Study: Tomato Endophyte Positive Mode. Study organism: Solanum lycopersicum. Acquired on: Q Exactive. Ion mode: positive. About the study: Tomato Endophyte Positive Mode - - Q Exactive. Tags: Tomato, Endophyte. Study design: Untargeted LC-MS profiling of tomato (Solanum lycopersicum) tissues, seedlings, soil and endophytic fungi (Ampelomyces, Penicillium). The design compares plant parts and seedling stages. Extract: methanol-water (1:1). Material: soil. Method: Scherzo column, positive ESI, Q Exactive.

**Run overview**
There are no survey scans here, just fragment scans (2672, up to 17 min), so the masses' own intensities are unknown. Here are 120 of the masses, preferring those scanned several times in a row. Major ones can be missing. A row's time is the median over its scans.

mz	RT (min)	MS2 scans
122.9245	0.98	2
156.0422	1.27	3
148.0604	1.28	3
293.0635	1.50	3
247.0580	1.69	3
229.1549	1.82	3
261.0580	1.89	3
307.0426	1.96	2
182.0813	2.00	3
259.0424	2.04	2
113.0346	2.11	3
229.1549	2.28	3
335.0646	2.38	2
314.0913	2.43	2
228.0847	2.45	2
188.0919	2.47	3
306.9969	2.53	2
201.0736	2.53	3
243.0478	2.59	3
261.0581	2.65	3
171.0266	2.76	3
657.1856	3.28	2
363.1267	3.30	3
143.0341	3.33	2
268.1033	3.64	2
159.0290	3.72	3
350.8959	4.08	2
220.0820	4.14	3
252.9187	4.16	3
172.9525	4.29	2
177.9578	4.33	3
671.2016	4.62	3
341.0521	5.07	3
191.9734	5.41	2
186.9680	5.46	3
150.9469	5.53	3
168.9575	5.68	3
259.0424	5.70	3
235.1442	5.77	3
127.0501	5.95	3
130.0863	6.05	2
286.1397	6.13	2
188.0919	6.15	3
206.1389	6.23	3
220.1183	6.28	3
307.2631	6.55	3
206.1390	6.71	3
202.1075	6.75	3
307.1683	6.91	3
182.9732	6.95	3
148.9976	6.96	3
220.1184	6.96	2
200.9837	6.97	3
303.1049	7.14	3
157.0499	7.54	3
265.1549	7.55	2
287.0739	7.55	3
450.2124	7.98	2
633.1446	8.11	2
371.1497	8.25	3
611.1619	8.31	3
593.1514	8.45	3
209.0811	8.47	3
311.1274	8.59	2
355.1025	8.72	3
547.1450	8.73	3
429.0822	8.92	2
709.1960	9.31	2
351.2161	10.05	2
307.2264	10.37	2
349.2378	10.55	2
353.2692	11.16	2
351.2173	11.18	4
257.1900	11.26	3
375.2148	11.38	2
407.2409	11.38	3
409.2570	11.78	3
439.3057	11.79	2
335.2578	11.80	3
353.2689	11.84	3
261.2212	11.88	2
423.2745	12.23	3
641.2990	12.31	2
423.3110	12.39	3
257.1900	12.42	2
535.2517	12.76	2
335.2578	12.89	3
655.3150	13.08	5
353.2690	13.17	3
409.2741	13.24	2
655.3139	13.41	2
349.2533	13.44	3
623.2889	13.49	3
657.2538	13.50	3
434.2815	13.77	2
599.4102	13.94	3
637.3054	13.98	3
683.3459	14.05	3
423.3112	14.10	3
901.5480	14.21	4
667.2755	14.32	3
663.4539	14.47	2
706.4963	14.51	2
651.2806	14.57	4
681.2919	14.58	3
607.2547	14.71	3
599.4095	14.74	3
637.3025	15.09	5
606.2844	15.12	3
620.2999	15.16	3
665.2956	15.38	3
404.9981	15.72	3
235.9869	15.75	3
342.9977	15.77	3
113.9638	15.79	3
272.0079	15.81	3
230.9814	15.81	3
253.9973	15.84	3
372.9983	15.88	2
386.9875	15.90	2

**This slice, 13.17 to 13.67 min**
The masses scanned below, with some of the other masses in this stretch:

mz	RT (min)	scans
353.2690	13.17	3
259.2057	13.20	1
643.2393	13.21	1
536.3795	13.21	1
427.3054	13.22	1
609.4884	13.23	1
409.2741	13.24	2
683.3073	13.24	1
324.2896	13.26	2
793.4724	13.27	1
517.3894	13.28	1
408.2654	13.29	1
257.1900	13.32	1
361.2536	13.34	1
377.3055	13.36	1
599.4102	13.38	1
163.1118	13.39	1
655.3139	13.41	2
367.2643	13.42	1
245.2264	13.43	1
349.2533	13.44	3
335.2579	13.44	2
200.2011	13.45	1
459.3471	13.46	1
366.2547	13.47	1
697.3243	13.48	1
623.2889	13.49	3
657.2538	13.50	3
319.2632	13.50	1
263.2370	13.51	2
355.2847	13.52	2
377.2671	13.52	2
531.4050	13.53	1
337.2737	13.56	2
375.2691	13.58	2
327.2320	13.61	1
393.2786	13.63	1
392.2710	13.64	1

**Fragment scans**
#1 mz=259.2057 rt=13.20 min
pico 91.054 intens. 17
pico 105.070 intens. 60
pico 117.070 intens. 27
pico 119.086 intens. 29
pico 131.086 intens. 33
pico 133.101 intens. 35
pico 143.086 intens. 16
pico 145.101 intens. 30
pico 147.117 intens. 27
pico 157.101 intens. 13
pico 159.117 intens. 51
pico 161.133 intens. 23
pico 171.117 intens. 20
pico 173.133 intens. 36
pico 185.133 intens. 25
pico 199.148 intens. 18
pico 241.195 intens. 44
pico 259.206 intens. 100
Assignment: Composition C18H27O+; not identified further. Confidence 1.00. Class: Fatty Acyls.
Peak formulas, by exact mass:
  91.054 = C7H7+
  105.070 = C8H9+
  117.070 = C9H9+
  119.086 = C9H11+
  131.086 = C10H11+
  133.101 = C10H13+
  143.086 = C11H11+
  145.101 = C11H13+
  147.117 = C11H15+
  157.101 = C12H13+
  159.117 = C12H15+
  161.133 = C12H17+ (loss of C6H10O)
  171.117 = C13H15+ (loss of C5H12O)
  173.133 = C13H17+ (loss of C5H10O)
  185.133 = C14H17+ (loss of C4H10O)
  199.148 = C15H19+ (loss of C3H8O)
  241.195 = C18H25+ (loss of H2O)
  259.206 = precursor

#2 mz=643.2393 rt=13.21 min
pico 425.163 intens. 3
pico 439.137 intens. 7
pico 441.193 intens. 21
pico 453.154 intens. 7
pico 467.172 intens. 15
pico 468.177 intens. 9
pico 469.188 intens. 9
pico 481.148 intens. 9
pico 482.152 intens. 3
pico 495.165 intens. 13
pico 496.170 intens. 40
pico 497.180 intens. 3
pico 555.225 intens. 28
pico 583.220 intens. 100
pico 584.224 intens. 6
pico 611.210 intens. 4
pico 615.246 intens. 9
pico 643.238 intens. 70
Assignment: Best ion formula, uncertain: C34H35N4O9+. Confidence 0.81.
Peak formulas, by exact mass:
  453.154 = C25H25O8+
  468.177 = C24H26N3O7+
  496.170 = C25H26N3O8+
  555.225 = C31H31N4O6+ (loss of C3H4O3)
  583.220 = C32H31N4O7+ (loss of C2H4O2)
  615.246 = C33H35N4O8+ (loss of CO)
  643.238 = precursor

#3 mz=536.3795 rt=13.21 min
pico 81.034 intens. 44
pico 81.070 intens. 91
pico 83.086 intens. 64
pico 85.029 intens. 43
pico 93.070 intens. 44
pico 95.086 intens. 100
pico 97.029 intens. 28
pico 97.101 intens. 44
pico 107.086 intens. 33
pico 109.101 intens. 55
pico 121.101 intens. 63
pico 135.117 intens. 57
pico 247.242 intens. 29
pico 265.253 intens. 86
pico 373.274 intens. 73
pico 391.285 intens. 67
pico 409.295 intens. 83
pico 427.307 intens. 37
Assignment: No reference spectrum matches. Formula candidates: C27H54NO9+ 0.77. If right, neutral C27H50O9, [M+NH4]+. Under C27H54NO9+: peaks explained: 427.307 C24H43O6+, 409.295 C24H41O5+, 391.285 C24H39O4+, 373.274 C24H37O3+, 265.253 C18H33O+, 247.242 C18H31+, 135.117 C10H15+, 121.101 C9H13+, 109.101 C8H13+, 107.086 C8H11+, 97.101 C7H13+, 97.029 C5H5O2+, 95.086 C7H11+, 93.070 C7H9+, 85.029 C4H5O2+, 83.086 C6H11+, 81.070 C6H9+, 81.034 C5H5O+.

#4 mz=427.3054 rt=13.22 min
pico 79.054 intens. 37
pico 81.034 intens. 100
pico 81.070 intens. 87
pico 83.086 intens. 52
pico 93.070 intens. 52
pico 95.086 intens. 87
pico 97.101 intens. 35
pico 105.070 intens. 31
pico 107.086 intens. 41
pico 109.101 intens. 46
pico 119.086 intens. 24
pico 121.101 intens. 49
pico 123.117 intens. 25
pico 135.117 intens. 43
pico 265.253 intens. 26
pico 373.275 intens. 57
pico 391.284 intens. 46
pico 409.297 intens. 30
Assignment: Composition C24H43O6+; not identified further. Confidence 0.99.
Peak formulas, by exact mass:
  79.054 = C6H7+
  81.034 = C5H5O+
  81.070 = C6H9+
  83.086 = C6H11+
  93.070 = C7H9+
  95.086 = C7H11+
  97.101 = C7H13+
  105.070 = C8H9+
  107.086 = C8H11+
  109.101 = C8H13+
  119.086 = C9H11+
  121.101 = C9H13+
  123.117 = C9H15+
  135.117 = C10H15+
  265.253 = C18H33O+
  373.275 = C24H37O3+ (loss of 3 H2O)
  391.284 = C24H39O4+ (loss of 2 H2O)
  409.297 = C24H41O5+ (loss of H2O)

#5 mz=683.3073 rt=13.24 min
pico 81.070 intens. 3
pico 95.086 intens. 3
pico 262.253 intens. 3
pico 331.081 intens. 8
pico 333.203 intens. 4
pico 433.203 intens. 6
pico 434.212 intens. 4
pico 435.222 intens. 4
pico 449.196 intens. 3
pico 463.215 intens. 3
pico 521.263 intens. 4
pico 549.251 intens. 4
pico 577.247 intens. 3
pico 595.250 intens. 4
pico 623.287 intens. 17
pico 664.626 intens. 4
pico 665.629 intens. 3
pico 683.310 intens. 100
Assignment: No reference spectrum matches. No confident formula. Losses from the precursor: C2H4O2 to 623.287. Low-mass fragments fit 95.086 C7H11+, 81.070 C6H9+.

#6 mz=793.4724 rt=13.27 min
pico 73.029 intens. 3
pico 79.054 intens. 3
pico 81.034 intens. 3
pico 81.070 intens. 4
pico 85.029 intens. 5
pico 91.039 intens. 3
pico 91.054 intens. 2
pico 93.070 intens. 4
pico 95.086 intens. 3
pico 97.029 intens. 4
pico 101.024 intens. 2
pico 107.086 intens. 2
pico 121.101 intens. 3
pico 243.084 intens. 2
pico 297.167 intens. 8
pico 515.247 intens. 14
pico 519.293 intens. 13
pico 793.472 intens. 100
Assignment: Best ion formula, uncertain: C41H70NaO13+. Confidence 0.63.
Peak formulas, by exact mass:
  73.029 = C3H5O2+
  79.054 = C6H7+
  81.034 = C5H5O+
  81.070 = C6H9+
  85.029 = C4H5O2+
  91.039 = C3H7O3+
  91.054 = C7H7+
  93.070 = C7H9+
  95.086 = C7H11+
  97.029 = C5H5O2+
  101.024 = C4H5O3+
  107.086 = C8H11+
  121.101 = C9H13+
  243.084 = C9H16NaO6+
  297.167 = C14H26NaO5+
  515.247 = C23H40NaO11+
  519.293 = C27H44NaO8+
  793.472 = precursor

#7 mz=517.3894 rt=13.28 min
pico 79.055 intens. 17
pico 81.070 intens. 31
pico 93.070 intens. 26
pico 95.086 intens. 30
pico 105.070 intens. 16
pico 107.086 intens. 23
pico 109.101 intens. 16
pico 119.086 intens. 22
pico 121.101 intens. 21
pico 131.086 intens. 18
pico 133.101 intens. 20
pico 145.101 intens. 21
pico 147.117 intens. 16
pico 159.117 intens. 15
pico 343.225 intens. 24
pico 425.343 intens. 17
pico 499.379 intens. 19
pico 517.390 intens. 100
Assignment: Composition C32H53O5+; not identified further. Confidence 0.98.
Peak formulas, by exact mass:
  79.055 = C6H7+
  81.070 = C6H9+
  93.070 = C7H9+
  95.086 = C7H11+
  105.070 = C8H9+
  107.086 = C8H11+
  109.101 = C8H13+
  119.086 = C9H11+
  121.101 = C9H13+
  131.086 = C10H11+
  133.101 = C10H13+
  145.101 = C11H13+
  147.117 = C11H15+
  159.117 = C12H15+
  425.343 = C29H45O2+ (loss of C3H8O3)
  499.379 = C32H51O4+ (loss of H2O)
  517.390 = precursor

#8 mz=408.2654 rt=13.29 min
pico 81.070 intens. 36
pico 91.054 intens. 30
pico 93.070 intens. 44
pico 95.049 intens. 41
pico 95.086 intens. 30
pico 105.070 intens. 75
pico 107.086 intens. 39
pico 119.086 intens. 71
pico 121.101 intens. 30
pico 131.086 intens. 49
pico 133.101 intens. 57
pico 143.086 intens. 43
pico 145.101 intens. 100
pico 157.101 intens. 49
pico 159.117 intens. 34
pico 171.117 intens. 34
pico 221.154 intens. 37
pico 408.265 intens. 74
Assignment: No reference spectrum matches. Formula candidates: C25H34N3O2+ 0.68. If right, neutral C25H33N3O2, [M+H]+. Under C25H34N3O2+: fragment formulas: 221.154 C14H21O2+, 171.117 C13H15+, 159.117 C12H15+, 157.101 C12H13+, 145.101 C11H13+, 143.086 C11H11+, 133.101 C10H13+, 131.086 C10H11+, 121.101 C9H13+, 119.086 C9H11+, 107.086 C8H11+, 105.070 C8H9+, 95.086 C7H11+, 95.049 C6H7O+, 93.070 C7H9+, 91.054 C7H7+, 81.070 C6H9+.

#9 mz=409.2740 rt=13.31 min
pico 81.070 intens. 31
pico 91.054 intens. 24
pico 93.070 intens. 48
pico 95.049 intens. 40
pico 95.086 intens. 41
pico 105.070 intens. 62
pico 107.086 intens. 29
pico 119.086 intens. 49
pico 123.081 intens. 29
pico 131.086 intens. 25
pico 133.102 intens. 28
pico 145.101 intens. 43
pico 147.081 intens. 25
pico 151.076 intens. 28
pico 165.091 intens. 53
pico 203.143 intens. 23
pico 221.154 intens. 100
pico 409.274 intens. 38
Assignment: Ion C27H37O3+, likely [M+H]+ of C27H36O3; structure open. Confidence 0.82.
Structure candidates for C27H36O3 [M+H]+, most likely first:
  Apo-10'-violaxanthal, CC(C=CC=O)=CC=CC=C(C)C=CC=C(C)C=CC12OC1(C)CC(O)CC2(C)C, p=23%
  CC(C=CC=O)=CC=CC=C(C)C=CC=C(C)C1C=C2C(C)(C)CC(O)CC2(C)O1 (in silico), p=5%
  CC(=O)CCCC(C)(C)C(=O)C=CC(C)=CC=CC(C)=CC=CC=C(C)C=CC=O, p=3%
  something else, p=69%
Peak formulas, by exact mass:
  81.070 = C6H9+
  91.054 = C7H7+
  93.070 = C7H9+
  95.049 = C6H7O+
  95.086 = C7H11+
  105.070 = C8H9+
  107.086 = C8H11+
  119.086 = C9H11+
  123.081 = C8H11O+
  131.086 = C10H11+
  133.102 = C10H13+
  145.101 = C11H13+
  147.081 = C10H11O+
  151.076 = C9H11O2+
  165.091 = C10H13O2+
  203.143 = C14H19O+
  221.154 = C14H21O2+
  409.274 = precursor

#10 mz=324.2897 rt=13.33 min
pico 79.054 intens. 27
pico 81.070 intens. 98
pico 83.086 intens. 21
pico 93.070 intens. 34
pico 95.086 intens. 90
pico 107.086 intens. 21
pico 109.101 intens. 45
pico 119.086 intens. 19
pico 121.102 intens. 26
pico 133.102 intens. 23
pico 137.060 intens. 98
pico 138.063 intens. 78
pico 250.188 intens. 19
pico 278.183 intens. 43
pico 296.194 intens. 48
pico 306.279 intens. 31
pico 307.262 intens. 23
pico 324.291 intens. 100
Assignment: Ion C20H38NO2+, likely [M+H]+ of C20H37NO2; structure open. Confidence 0.75.
Peak formulas, by exact mass:
  79.054 = C6H7+
  81.070 = C6H9+
  83.086 = C6H11+
  93.070 = C7H9+
  95.086 = C7H11+
  107.086 = C8H11+
  109.101 = C8H13+
  119.086 = C9H11+
  121.102 = C9H13+
  133.102 = C10H13+
  137.060 = C8H9O2+
  306.279 = C20H36NO+ (loss of H2O)
  307.262 = C20H35O2+ (loss of NH3)
  324.291 = precursor

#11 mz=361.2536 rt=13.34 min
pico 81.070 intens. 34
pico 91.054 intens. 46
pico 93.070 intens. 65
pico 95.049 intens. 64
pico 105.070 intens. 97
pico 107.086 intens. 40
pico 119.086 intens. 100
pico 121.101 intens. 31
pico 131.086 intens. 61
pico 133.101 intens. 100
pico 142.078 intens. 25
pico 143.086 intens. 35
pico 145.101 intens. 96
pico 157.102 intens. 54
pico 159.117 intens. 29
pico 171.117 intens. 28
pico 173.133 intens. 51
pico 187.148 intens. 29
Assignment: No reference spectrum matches. Formula candidates: C26H33O+ 0.65. Under C26H33O+: fragments: 187.148 C14H19+, 173.133 C13H17+, 171.117 C13H15+, 159.117 C12H15+, 157.102 C12H13+, 145.101 C11H13+, 143.086 C11H11+, 133.101 C10H13+, 131.086 C10H11+, 121.101 C9H13+, 119.086 C9H11+, 107.086 C8H11+, 105.070 C8H9+, 95.049 C6H7O+, 93.070 C7H9+, 91.054 C7H7+, 81.070 C6H9+.

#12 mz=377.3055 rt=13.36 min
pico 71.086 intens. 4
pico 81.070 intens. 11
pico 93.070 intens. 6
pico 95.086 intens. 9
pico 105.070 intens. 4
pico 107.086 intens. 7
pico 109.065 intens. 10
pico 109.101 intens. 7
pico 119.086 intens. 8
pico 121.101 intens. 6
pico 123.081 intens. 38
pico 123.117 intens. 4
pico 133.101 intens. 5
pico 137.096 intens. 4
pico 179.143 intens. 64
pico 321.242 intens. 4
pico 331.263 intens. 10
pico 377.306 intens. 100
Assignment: Composition C24H41O3+; not identified further. Confidence 0.99. Class: Fatty Acyls.
Peak formulas, by exact mass:
  71.086 = C5H11+
  81.070 = C6H9+
  93.070 = C7H9+
  95.086 = C7H11+
  105.070 = C8H9+
  107.086 = C8H11+
  109.065 = C7H9O+
  109.101 = C8H13+
  119.086 = C9H11+
  121.101 = C9H13+
  123.081 = C8H11O+
  123.117 = C9H15+
  133.101 = C10H13+
  137.096 = C9H13O+
  179.143 = C12H19O+
  321.242 = C20H33O3+ (loss of C4H8)
  331.263 = C22H35O2+ (loss of C2H6O)
  377.306 = precursor

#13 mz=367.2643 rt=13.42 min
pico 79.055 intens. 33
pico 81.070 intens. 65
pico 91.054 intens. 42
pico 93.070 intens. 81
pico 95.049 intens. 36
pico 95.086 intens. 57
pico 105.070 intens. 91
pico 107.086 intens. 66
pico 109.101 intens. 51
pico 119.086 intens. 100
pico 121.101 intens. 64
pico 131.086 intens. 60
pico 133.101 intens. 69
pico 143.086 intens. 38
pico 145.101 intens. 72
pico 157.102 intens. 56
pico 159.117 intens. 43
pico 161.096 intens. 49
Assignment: Composition C25H35O2+; not identified further. Confidence 0.99.
Structure candidates, most likely first:
  CC(C=O)=CC=CC=C(C)C=CC=C(C)C=CC1C(C)=CC(O)CC1(C)C as [M+H]+, p=19%
  CC(C=O)=CC=CC=C(C)C=CC=C(C)C=CC1(O)C(C)(C)CCCC1(C)O as [M+H-H2O]+, p=8%
  something else, p=73%
Peak formulas, by exact mass:
  79.055 = C6H7+
  81.070 = C6H9+
  91.054 = C7H7+
  93.070 = C7H9+
  95.049 = C6H7O+
  95.086 = C7H11+
  105.070 = C8H9+
  107.086 = C8H11+
  109.101 = C8H13+
  119.086 = C9H11+
  121.101 = C9H13+
  131.086 = C10H11+
  133.101 = C10H13+
  143.086 = C11H11+
  145.101 = C11H13+
  157.102 = C12H13+
  159.117 = C12H15+
  161.096 = C11H13O+

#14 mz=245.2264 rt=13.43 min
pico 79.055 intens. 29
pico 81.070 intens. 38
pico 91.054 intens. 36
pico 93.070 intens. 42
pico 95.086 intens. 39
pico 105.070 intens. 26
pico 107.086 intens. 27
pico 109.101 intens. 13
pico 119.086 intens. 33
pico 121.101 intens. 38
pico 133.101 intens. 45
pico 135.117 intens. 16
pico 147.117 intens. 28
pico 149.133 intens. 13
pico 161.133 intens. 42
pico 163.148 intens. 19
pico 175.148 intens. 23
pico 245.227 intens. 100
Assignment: Composition C18H29+; not identified further. Confidence 1.00.
Peak formulas, by exact mass:
  79.055 = C6H7+
  81.070 = C6H9+
  91.054 = C7H7+
  93.070 = C7H9+
  95.086 = C7H11+
  105.070 = C8H9+
  107.086 = C8H11+
  109.101 = C8H13+
  119.086 = C9H11+
  121.101 = C9H13+
  133.101 = C10H13+
  135.117 = C10H15+
  147.117 = C11H15+ (loss of C7H14)
  149.133 = C11H17+ (loss of C7H12)
  161.133 = C12H17+ (loss of C6H12)
  163.148 = C12H19+ (loss of C6H10)
  175.148 = C13H19+ (loss of C5H10)
  245.227 = precursor

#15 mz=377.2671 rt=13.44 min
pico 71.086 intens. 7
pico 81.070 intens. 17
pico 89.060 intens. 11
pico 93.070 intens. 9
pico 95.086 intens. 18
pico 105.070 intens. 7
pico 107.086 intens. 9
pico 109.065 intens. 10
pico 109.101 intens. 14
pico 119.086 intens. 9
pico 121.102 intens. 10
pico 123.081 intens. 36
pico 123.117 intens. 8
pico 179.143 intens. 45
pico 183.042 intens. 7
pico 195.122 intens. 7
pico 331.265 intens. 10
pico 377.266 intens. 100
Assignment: Best ion formula, uncertain: C21H38NaO4+. Confidence 0.76.
Peak formulas, by exact mass:
  71.086 = C5H11+
  81.070 = C6H9+
  93.070 = C7H9+
  95.086 = C7H11+
  105.070 = C8H9+
  107.086 = C8H11+
  109.065 = C7H9O+
  109.101 = C8H13+
  119.086 = C9H11+
  121.102 = C9H13+
  123.081 = C8H11O+
  123.117 = C9H15+
  179.143 = C12H19O+
  377.266 = precursor

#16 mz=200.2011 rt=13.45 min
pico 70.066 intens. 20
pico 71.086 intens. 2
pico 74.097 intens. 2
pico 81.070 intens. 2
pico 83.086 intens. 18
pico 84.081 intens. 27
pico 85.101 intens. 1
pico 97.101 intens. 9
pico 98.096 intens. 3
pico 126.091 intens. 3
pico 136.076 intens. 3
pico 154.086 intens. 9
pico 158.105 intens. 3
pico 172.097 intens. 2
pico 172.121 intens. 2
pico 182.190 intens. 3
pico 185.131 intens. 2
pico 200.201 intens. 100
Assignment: Ion C12H26NO+, likely [M+H]+ of C12H25NO; structure open. Confidence 0.70.
Peak formulas, by exact mass:
  70.066 = C4H8N+
  71.086 = C5H11+
  74.097 = C4H12N+
  81.070 = C6H9+
  83.086 = C6H11+
  84.081 = C5H10N+
  85.101 = C6H13+
  97.101 = C7H13+
  98.096 = C6H12N+
  182.190 = C12H24N+ (loss of H2O)
  200.201 = precursor

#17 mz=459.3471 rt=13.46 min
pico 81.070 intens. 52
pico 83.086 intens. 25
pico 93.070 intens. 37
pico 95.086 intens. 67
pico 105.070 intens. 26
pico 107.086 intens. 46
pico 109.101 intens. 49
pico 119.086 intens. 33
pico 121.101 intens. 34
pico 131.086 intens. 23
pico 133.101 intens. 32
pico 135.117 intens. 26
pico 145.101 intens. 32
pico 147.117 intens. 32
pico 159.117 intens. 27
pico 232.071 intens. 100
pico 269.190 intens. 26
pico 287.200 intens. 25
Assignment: Ion C29H47O4+, likely [M+H]+ of C29H46O4; structure open. Confidence 0.74.
Peak formulas, by exact mass:
  81.070 = C6H9+
  83.086 = C6H11+
  93.070 = C7H9+
  95.086 = C7H11+
  105.070 = C8H9+
  107.086 = C8H11+
  109.101 = C8H13+
  119.086 = C9H11+
  121.101 = C9H13+
  131.086 = C10H11+
  133.101 = C10H13+
  135.117 = C10H15+
  145.101 = C11H13+
  147.117 = C11H15+
  159.117 = C12H15+
  269.190 = C19H25O+
  287.200 = C19H27O2+

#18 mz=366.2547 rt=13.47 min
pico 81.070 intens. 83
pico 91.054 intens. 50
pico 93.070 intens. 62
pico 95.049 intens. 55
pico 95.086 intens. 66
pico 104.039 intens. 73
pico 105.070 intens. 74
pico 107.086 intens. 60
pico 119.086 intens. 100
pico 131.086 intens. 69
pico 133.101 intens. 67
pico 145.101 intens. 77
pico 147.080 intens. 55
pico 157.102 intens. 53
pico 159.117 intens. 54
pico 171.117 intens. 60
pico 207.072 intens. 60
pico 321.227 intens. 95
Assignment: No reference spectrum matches. No confident formula. Low-mass fragments fit 171.117 C13H15+, 159.117 C12H15+, 157.102 C12H13+, 145.101 C11H13+, 133.101 C10H13+, 131.086 C10H11+, 119.086 C9H11+, 107.086 C8H11+, 105.070 C8H9+, 95.086 C7H11+, 95.049 C6H7O+, 93.070 C7H9+, 91.054 C7H7+, 81.070 C6H9+. Often a marker: 91.054 (benzyl or tropylium); isomers are possible.

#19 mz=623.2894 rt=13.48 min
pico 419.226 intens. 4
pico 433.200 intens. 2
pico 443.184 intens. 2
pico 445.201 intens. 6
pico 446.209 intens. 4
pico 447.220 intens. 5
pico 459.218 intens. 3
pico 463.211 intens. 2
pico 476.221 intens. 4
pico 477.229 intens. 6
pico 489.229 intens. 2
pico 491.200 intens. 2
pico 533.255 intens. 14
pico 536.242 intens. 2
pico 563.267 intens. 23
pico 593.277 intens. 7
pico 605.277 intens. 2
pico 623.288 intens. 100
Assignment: Ion C36H39N4O6+, likely [M+H]+ of C36H38N4O6; structure open. Confidence 0.92.
Peak formulas, by exact mass:
  445.201 = C28H29O5+
  446.209 = C26H28N3O4+
  463.211 = C28H31O6+
  477.229 = C30H29N4O2+
  533.255 = C33H33N4O3+ (loss of C3H6O3)
  536.242 = C34H34NO5+ (loss of C2H5N3O)
  563.267 = C34H35N4O4+ (loss of C2H4O2)
  593.277 = C35H37N4O5+ (loss of CH2O)
  605.277 = C36H37N4O5+ (loss of H2O)
  623.288 = precursor

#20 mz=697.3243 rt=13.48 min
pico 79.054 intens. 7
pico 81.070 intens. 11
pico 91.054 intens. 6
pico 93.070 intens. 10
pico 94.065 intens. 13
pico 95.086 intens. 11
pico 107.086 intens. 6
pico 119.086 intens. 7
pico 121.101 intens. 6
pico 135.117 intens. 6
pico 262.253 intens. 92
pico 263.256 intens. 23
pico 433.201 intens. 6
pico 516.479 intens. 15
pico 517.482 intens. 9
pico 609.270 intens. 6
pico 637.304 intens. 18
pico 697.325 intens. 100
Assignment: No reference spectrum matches. Formula candidates: C39H45N4O8+ 0.11; C44H45N2O6+ 0.10. Losses from the precursor: C2H4O2 to 637.304. Low-mass fragments fit 135.117 C10H15+, 121.101 C9H13+, 119.086 C9H11+, 107.086 C8H11+, 95.086 C7H11+, 94.065 C6H8N+, 93.070 C7H9+, 91.054 C7H7+, 81.070 C6H9+, 79.054 C6H7+.

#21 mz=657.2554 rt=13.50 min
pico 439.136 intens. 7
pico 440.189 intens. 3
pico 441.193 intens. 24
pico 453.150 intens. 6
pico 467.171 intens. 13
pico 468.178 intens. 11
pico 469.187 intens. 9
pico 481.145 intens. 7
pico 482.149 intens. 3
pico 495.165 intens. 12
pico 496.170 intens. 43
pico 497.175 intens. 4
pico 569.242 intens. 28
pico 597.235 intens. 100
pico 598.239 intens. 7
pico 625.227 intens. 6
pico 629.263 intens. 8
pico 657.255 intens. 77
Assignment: Ion C35H37N4O9+, likely [M+H]+ of C35H36N4O9; structure open. Confidence 0.71.
Peak formulas, by exact mass:
  453.150 = C32H21O3+
  468.178 = C24H26N3O7+
  481.145 = C33H21O4+
  496.170 = C25H26N3O8+
  569.242 = C32H33N4O6+ (loss of C3H4O3)
  597.235 = C33H33N4O7+ (loss of C2H4O2)
  625.227 = C34H33N4O8+ (loss of CH4O)
  629.263 = C34H37N4O8+ (loss of CO)
  657.255 = precursor

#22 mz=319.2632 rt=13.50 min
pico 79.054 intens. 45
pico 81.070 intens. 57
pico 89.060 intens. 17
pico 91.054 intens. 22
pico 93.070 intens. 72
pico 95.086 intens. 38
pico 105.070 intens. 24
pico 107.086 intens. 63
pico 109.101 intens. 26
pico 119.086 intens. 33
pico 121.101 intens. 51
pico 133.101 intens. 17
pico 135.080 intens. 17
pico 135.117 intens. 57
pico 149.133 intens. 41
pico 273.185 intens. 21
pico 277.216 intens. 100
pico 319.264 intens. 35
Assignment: Composition C21H35O2+; not identified further. Confidence 0.98.
Peak formulas, by exact mass:
  79.054 = C6H7+
  81.070 = C6H9+
  91.054 = C7H7+
  93.070 = C7H9+
  95.086 = C7H11+
  105.070 = C8H9+
  107.086 = C8H11+
  109.101 = C8H13+
  119.086 = C9H11+
  121.101 = C9H13+
  133.101 = C10H13+
  135.080 = C9H11O+
  135.117 = C10H15+
  149.133 = C11H17+
  277.216 = C18H29O2+ (loss of C3H6)
  319.264 = precursor

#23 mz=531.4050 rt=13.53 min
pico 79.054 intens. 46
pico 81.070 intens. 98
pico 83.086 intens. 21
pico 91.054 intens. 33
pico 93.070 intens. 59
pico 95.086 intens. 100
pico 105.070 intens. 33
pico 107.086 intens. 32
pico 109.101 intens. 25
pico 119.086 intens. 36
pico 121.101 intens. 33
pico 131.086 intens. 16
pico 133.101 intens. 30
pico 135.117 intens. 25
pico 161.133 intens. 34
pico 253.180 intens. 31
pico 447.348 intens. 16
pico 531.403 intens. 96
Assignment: Composition C33H55O5+; not identified further. Confidence 0.99.
Peak formulas, by exact mass:
  79.054 = C6H7+
  81.070 = C6H9+
  83.086 = C6H11+
  91.054 = C7H7+
  93.070 = C7H9+
  95.086 = C7H11+
  105.070 = C8H9+
  107.086 = C8H11+
  109.101 = C8H13+
  119.086 = C9H11+
  121.101 = C9H13+
  131.086 = C10H11+
  133.101 = C10H13+
  135.117 = C10H15+
  161.133 = C12H17+
  253.180 = C15H25O3+
  447.348 = C28H47O4+ (loss of C5H8O)
  531.403 = precursor

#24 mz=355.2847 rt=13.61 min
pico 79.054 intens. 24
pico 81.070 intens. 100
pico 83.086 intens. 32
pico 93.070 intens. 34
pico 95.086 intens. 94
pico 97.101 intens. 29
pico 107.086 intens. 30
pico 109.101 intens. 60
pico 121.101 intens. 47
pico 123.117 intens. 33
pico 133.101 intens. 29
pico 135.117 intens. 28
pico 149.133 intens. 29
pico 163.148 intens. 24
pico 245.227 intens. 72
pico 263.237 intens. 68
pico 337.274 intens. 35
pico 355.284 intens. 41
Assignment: Ion C21H39O4+, likely [M+H]+ of C21H38O4; structure open. Confidence 0.95.
Peak formulas, by exact mass:
  79.054 = C6H7+
  81.070 = C6H9+
  83.086 = C6H11+
  93.070 = C7H9+
  95.086 = C7H11+
  97.101 = C7H13+
  107.086 = C8H11+
  109.101 = C8H13+
  121.101 = C9H13+
  123.117 = C9H15+
  133.101 = C10H13+
  135.117 = C10H15+
  149.133 = C11H17+
  163.148 = C12H19+
  245.227 = C18H29+
  263.237 = C18H31O+ (loss of C3H8O3)
  337.274 = C21H37O3+ (loss of H2O)
  355.284 = precursor

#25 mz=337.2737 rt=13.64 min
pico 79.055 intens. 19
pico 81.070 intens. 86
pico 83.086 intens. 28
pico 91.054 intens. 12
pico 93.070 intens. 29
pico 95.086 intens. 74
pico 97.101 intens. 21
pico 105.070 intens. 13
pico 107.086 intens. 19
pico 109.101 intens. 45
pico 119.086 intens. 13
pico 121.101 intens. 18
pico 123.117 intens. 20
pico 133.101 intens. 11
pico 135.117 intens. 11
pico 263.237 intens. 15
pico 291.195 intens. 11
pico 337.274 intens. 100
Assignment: Comes out with scan 24, and together they fit one molecule, C21H38O4, as [M+H]+ there and [M+H-H2O]+ here. So this ion is probably C21H37O3+.
Peak formulas, by exact mass:
  79.055 = C6H7+
  81.070 = C6H9+
  83.086 = C6H11+
  91.054 = C7H7+
  93.070 = C7H9+
  95.086 = C7H11+
  97.101 = C7H13+
  105.070 = C8H9+
  107.086 = C8H11+
  109.101 = C8H13+
  119.086 = C9H11+
  121.101 = C9H13+
  123.117 = C9H15+
  133.101 = C10H13+
  135.117 = C10H15+
  263.237 = C18H31O+ (loss of C3H6O2)
  337.274 = precursor

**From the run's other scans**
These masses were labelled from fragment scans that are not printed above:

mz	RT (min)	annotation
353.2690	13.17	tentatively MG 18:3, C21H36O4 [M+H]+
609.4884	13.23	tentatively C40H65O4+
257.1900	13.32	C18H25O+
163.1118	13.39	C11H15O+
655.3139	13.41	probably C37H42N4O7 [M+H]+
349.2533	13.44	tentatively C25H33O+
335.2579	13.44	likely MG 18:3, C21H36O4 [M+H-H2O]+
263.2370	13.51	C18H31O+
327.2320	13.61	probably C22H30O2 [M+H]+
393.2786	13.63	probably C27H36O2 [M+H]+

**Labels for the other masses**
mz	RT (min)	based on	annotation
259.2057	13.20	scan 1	C18H27O+
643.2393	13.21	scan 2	tentatively C34H35N4O9+
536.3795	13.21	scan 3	unknown
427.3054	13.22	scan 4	C24H43O6+
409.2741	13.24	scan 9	probably C27H36O3 [M+H]+
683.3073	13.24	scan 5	unknown
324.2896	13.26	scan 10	probably C20H37NO2 [M+H]+
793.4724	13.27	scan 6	tentatively C41H70NaO13+
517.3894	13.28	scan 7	C32H53O5+
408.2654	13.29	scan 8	unknown
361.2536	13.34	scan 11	unknown
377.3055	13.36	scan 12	C24H41O3+
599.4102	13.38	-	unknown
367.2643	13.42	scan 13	C25H35O2+
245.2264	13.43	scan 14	C18H29+
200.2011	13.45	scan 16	probably C12H25NO [M+H]+
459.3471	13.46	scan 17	probably C29H46O4 [M+H]+
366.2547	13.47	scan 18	unknown
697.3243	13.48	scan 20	unknown
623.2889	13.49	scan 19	probably C36H38N4O6 [M+H]+
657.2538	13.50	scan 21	probably C35H36N4O9 [M+H]+
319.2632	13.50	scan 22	C21H35O2+
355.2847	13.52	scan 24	probably C21H38O4 [M+H]+
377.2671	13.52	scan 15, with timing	probably [M+Na]+ of the molecule that gives 355.2847 (C21H38O4)
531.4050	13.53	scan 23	C33H55O5+
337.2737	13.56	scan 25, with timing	probably [M+H-H2O]+ of the molecule that gives 355.2847 (C21H38O4)
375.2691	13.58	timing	probably [M+H-H2O]+ of the molecule that gives 393.2786 (C27H36O2)
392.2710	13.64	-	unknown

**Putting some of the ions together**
- At 13.52 min, 3 masses probably come from one molecule, C21H38O4: 355.2847 [M+H]+, 377.2671 [M+Na]+ and 337.2737 [M+H-H2O]+.
- At 13.63 min, 2 masses probably come from one molecule, C27H36O2: 393.2786 [M+H]+ and 375.2691 [M+H-H2O]+.